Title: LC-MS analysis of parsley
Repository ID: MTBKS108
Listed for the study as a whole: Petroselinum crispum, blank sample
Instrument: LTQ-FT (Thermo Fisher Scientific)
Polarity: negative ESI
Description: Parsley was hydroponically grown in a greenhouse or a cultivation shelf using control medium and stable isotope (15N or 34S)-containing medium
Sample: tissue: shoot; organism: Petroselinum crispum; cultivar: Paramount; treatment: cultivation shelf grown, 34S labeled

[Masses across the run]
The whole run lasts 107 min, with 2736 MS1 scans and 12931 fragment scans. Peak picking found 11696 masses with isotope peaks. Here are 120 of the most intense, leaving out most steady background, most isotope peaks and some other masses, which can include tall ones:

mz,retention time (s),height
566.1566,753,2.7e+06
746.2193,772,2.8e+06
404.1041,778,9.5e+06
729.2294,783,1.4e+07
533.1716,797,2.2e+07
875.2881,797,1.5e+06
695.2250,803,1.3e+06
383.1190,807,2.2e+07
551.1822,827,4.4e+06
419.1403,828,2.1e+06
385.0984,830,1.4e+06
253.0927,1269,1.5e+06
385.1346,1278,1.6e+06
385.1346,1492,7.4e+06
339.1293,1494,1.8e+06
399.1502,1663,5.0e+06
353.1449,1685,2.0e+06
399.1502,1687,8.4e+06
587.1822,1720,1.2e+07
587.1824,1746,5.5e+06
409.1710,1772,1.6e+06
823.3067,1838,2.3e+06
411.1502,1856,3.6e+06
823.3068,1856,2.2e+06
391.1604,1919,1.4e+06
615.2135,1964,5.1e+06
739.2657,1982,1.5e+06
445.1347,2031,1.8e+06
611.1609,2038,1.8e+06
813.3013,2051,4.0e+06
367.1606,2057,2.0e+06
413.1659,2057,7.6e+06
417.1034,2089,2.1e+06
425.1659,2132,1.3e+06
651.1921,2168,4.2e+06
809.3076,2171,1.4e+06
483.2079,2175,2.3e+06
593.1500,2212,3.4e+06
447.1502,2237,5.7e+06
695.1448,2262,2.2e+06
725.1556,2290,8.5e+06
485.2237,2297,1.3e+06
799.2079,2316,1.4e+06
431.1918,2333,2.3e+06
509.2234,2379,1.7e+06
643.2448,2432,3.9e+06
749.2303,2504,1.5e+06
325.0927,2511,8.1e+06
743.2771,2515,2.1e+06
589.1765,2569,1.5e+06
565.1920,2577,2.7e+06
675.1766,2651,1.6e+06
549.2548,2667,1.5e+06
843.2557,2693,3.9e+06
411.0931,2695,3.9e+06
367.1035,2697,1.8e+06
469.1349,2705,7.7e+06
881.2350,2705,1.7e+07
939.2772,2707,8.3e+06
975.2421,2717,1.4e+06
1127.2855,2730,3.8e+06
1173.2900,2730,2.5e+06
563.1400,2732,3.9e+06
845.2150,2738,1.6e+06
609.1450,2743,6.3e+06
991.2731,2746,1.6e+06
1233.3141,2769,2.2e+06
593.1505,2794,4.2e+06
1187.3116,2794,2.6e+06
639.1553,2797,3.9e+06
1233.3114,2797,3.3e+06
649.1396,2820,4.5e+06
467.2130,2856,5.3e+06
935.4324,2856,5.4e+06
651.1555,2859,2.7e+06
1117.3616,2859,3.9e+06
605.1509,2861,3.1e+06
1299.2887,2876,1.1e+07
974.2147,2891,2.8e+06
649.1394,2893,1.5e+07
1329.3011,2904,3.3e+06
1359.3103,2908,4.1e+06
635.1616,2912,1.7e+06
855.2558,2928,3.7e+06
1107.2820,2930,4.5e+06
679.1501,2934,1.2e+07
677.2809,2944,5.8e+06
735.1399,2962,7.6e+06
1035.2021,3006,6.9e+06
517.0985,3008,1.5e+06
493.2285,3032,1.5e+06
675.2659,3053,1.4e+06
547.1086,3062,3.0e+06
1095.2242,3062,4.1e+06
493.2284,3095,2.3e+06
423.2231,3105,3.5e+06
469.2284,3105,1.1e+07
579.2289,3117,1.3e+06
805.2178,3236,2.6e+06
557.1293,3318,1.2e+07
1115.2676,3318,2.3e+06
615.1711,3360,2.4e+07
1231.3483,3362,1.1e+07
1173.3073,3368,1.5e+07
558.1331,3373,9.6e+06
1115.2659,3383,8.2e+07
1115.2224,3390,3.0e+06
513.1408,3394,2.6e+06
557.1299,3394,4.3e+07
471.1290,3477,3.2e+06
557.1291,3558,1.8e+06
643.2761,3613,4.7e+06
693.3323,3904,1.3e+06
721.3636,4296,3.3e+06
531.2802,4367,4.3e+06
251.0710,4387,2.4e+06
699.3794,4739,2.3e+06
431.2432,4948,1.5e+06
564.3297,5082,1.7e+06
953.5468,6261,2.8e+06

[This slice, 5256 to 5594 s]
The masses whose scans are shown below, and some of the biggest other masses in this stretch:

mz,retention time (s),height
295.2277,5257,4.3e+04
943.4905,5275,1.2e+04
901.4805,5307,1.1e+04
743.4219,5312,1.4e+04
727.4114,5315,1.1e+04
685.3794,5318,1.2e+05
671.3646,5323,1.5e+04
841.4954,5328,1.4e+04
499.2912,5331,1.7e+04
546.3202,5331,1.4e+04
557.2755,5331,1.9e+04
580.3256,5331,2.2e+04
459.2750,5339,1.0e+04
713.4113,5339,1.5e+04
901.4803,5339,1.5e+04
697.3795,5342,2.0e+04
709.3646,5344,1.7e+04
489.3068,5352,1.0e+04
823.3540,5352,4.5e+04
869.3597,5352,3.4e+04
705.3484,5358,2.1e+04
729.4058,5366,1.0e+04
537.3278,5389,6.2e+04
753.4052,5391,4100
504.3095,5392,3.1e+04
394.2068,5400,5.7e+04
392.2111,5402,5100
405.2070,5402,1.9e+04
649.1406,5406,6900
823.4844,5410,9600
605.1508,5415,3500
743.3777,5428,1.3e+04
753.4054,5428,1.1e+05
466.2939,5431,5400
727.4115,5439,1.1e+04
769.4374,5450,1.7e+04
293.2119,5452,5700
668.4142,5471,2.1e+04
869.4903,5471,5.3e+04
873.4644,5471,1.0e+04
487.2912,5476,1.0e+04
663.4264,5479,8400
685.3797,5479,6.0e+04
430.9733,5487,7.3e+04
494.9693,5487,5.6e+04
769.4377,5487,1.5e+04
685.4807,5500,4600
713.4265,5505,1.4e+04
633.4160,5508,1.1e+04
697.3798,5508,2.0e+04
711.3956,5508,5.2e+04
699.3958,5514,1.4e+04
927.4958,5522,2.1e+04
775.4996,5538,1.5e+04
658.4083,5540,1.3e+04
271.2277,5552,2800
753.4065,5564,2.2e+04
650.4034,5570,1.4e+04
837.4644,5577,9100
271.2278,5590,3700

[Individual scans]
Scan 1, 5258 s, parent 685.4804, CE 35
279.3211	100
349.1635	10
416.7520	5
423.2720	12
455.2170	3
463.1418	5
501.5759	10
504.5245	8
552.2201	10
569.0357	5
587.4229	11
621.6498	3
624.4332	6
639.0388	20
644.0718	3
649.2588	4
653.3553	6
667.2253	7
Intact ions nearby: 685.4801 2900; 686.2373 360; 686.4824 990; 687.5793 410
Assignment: Best ion formula, uncertain: C38H70O8P-. Some main peaks are unassigned, so the spectrum may be mixed.

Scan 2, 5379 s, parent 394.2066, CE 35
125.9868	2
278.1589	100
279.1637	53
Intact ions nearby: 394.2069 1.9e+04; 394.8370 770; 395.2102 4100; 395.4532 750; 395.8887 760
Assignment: Formula candidates: C21H32NO4S-, score 0.37.

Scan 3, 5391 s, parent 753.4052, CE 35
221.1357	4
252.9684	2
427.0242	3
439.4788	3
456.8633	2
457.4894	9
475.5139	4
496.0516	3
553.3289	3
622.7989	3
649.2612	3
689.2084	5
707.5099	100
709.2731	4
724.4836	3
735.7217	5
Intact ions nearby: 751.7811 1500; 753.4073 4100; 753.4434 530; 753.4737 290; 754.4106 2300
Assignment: Best ion formula, uncertain: C39H61O14-. Some main peaks are unassigned, so the spectrum may be mixed.

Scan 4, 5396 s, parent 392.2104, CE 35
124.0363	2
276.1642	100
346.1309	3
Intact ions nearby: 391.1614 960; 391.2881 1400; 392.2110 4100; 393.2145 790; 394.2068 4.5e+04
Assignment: Formula candidates: C20H31N3O3P-, score 0.19.

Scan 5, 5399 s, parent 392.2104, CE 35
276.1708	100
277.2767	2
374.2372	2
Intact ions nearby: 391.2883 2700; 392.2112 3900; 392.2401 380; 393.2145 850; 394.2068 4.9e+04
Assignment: Formula candidates: C20H31N3O3P-, score 0.46; C21H31ClN3O2-, score 0.15.

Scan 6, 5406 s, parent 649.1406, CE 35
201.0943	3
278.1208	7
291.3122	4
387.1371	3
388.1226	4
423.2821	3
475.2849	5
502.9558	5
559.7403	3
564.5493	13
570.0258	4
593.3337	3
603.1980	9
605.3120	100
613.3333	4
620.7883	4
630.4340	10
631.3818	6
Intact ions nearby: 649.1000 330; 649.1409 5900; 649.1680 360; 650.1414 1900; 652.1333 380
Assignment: Best ion formula, uncertain: C29H29O17-. Some main peaks are unassigned, so the spectrum may be mixed.

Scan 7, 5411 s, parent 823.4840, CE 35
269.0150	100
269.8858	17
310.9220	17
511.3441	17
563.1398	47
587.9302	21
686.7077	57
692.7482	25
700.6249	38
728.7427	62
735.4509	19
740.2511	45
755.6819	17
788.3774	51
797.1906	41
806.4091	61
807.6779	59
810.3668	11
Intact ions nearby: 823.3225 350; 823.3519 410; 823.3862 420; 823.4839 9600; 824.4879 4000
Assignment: Best ion formula, uncertain: C44H71O14-. Some main peaks are unassigned, so the spectrum may be mixed.

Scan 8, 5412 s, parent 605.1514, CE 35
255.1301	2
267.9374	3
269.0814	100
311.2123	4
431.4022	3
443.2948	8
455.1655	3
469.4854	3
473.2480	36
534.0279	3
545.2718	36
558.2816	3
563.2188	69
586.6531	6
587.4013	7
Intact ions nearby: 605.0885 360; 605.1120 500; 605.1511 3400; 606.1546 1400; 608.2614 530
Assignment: Best ion formula, uncertain: C28H29O15-. Some main peaks are unassigned, so the spectrum may be mixed.

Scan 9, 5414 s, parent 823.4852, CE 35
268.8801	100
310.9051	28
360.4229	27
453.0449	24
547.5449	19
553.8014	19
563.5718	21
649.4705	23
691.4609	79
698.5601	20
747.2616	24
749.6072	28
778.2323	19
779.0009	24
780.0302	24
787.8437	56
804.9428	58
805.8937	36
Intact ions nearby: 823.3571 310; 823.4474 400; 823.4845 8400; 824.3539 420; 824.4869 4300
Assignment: Best ion formula, uncertain: C44H71O14-. Some main peaks are unassigned, so the spectrum may be mixed.

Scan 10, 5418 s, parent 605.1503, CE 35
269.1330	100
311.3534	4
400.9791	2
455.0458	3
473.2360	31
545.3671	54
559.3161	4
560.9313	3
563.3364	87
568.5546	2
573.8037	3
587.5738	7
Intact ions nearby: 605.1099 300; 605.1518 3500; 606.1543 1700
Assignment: Best ion formula, uncertain: C28H29O15-. Some main peaks are unassigned, so the spectrum may be mixed.

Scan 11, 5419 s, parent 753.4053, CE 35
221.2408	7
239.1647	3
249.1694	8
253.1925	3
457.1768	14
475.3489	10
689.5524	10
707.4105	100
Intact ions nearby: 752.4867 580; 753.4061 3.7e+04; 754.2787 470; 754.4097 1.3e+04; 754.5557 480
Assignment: Formula candidates: C33H62N4O13P-, score 0.26.

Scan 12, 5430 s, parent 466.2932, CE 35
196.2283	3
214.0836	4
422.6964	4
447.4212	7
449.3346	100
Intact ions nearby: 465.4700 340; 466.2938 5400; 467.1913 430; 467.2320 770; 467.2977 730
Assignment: Best ion formula, uncertain: C22H45NO7P-. Some main peaks are unassigned, so the spectrum may be mixed.

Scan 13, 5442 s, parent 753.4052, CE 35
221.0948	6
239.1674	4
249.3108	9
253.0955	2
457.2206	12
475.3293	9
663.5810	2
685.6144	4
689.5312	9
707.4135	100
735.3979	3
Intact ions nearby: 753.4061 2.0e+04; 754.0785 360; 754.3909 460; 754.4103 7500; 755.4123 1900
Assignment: Formula candidates: C33H62N4O13P-, score 0.29.

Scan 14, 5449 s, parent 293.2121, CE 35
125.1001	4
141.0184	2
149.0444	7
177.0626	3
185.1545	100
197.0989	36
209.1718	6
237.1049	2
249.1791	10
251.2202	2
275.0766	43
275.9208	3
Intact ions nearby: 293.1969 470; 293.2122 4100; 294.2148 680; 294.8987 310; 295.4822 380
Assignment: Best ion formula, uncertain: C18H29O3-.
Assigned peaks:
  185.1545 C11H21O2- loss of C7H8O

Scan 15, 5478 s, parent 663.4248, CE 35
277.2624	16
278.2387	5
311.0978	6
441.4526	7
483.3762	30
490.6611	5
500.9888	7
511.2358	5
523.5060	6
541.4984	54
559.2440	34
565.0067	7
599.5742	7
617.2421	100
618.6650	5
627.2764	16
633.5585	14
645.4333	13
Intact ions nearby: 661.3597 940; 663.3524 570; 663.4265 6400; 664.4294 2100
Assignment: Best ion formula, uncertain: C34H64O10P-. Some main peaks are unassigned, so the spectrum may be mixed.

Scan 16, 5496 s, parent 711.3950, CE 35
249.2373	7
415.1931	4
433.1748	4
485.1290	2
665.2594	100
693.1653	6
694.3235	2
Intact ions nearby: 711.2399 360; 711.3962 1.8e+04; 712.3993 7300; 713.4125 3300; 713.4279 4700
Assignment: Best ion formula, uncertain: C37H59O13-. This scan alone may not settle the call. Some main peaks are unassigned, so the spectrum may be mixed.

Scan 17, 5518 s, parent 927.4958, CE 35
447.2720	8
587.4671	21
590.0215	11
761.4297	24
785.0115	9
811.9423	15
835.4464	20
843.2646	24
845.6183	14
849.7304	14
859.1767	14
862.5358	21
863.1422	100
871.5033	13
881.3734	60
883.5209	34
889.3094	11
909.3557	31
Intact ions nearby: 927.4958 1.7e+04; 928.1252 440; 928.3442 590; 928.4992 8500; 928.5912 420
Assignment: Best ion formula, uncertain: C47H75O18-. Some main peaks are unassigned, so the spectrum may be mixed.

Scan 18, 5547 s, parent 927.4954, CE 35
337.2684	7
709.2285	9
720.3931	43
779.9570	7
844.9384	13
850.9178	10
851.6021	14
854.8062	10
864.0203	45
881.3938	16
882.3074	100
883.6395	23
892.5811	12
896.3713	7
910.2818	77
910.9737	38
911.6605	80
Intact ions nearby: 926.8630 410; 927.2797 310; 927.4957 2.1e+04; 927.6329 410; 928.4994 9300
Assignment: Best ion formula, uncertain: C47H75O18-. This scan alone may not settle the call. Some main peaks are unassigned, so the spectrum may be mixed.

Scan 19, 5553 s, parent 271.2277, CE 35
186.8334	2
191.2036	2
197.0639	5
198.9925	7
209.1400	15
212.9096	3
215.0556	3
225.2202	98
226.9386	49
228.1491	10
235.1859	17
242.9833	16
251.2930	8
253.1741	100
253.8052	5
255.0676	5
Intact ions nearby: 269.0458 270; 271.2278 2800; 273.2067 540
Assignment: Best ion formula, uncertain: C16H31O3-. Some main peaks are unassigned, so the spectrum may be mixed.

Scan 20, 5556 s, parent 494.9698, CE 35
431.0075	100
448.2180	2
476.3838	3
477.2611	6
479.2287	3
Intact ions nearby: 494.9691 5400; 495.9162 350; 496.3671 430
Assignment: Formula candidates: C19H11O12S2-, score 0.26.

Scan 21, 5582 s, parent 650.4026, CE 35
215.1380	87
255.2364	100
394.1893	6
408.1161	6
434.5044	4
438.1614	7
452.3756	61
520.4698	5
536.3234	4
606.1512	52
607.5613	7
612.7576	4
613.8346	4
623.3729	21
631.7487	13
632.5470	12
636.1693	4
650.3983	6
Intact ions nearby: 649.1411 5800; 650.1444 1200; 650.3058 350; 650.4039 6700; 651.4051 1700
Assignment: Best ion formula, uncertain: C32H61NO10P-. Some main peaks are unassigned, so the spectrum may be mixed.

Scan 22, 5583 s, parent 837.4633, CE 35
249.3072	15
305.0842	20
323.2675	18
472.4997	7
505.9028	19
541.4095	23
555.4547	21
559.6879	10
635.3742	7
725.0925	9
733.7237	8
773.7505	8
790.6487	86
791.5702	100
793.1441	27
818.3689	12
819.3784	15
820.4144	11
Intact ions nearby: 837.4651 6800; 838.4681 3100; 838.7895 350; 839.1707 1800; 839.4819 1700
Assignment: Best ion formula, uncertain: C44H69O15-. Some main peaks are unassigned, so the spectrum may be mixed.

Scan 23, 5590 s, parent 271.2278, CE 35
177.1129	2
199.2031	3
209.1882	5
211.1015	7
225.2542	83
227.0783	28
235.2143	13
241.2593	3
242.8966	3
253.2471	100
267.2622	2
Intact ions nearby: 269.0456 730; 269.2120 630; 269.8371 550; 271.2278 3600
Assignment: Best ion formula, uncertain: C16H31O3-. Some main peaks are unassigned, so the spectrum may be mixed.

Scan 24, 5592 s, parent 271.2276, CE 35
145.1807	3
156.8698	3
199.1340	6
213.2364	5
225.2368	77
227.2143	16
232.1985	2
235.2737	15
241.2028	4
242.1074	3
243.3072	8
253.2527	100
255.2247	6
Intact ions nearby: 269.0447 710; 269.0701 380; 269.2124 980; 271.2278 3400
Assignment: Best ion formula, uncertain: C16H31O3-. Some main peaks are unassigned, so the spectrum may be mixed.

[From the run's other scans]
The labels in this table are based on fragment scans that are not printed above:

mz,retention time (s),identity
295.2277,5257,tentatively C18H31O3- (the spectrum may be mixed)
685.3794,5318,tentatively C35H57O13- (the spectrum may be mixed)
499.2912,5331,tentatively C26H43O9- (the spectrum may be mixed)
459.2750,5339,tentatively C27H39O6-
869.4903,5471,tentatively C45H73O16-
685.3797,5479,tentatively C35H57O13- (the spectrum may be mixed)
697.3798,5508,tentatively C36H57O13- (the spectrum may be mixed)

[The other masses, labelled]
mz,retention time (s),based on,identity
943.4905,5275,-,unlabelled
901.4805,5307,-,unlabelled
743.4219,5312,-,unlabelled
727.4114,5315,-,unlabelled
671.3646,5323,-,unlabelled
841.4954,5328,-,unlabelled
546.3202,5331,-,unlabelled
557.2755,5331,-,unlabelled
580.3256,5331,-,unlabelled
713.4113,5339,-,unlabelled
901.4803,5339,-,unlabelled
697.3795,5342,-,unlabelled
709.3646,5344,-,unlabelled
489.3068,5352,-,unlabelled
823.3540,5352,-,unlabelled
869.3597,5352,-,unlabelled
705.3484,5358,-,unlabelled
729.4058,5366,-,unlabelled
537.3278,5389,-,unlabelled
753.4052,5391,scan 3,tentatively C39H61O14- (the spectrum may be mixed)
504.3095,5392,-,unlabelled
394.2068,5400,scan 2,unlabelled
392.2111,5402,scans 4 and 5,unlabelled
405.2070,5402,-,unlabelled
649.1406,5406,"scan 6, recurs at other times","tentatively C29H29O17- (the spectrum may be mixed) (perhaps background, or a peak's tail)"
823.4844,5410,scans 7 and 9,tentatively C44H71O14- (the spectrum may be mixed)
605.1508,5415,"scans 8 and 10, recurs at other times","tentatively C28H29O15- (the spectrum may be mixed) (perhaps background, or a peak's tail)"
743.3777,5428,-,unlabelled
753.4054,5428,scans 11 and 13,unlabelled
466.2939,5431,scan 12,tentatively C22H45NO7P- (the spectrum may be mixed)
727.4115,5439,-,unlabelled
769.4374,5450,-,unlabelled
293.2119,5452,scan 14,tentatively C18H29O3-
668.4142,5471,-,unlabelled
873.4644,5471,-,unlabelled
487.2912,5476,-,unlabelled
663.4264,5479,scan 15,tentatively C34H64O10P- (the spectrum may be mixed)
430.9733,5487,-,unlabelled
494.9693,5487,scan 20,unlabelled
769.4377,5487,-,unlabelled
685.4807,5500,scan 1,tentatively C38H70O8P- (the spectrum may be mixed)
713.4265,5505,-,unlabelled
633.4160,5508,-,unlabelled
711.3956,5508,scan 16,tentatively C37H59O13- (the spectrum may be mixed)
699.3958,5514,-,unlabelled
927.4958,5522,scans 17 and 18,tentatively C47H75O18- (the spectrum may be mixed)
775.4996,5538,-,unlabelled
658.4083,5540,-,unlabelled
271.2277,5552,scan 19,tentatively C16H31O3- (the spectrum may be mixed)
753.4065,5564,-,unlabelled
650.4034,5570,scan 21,tentatively C32H61NO10P- (the spectrum may be mixed)
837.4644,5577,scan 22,tentatively C44H69O15- (the spectrum may be mixed)
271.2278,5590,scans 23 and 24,tentatively C16H31O3- (the spectrum may be mixed)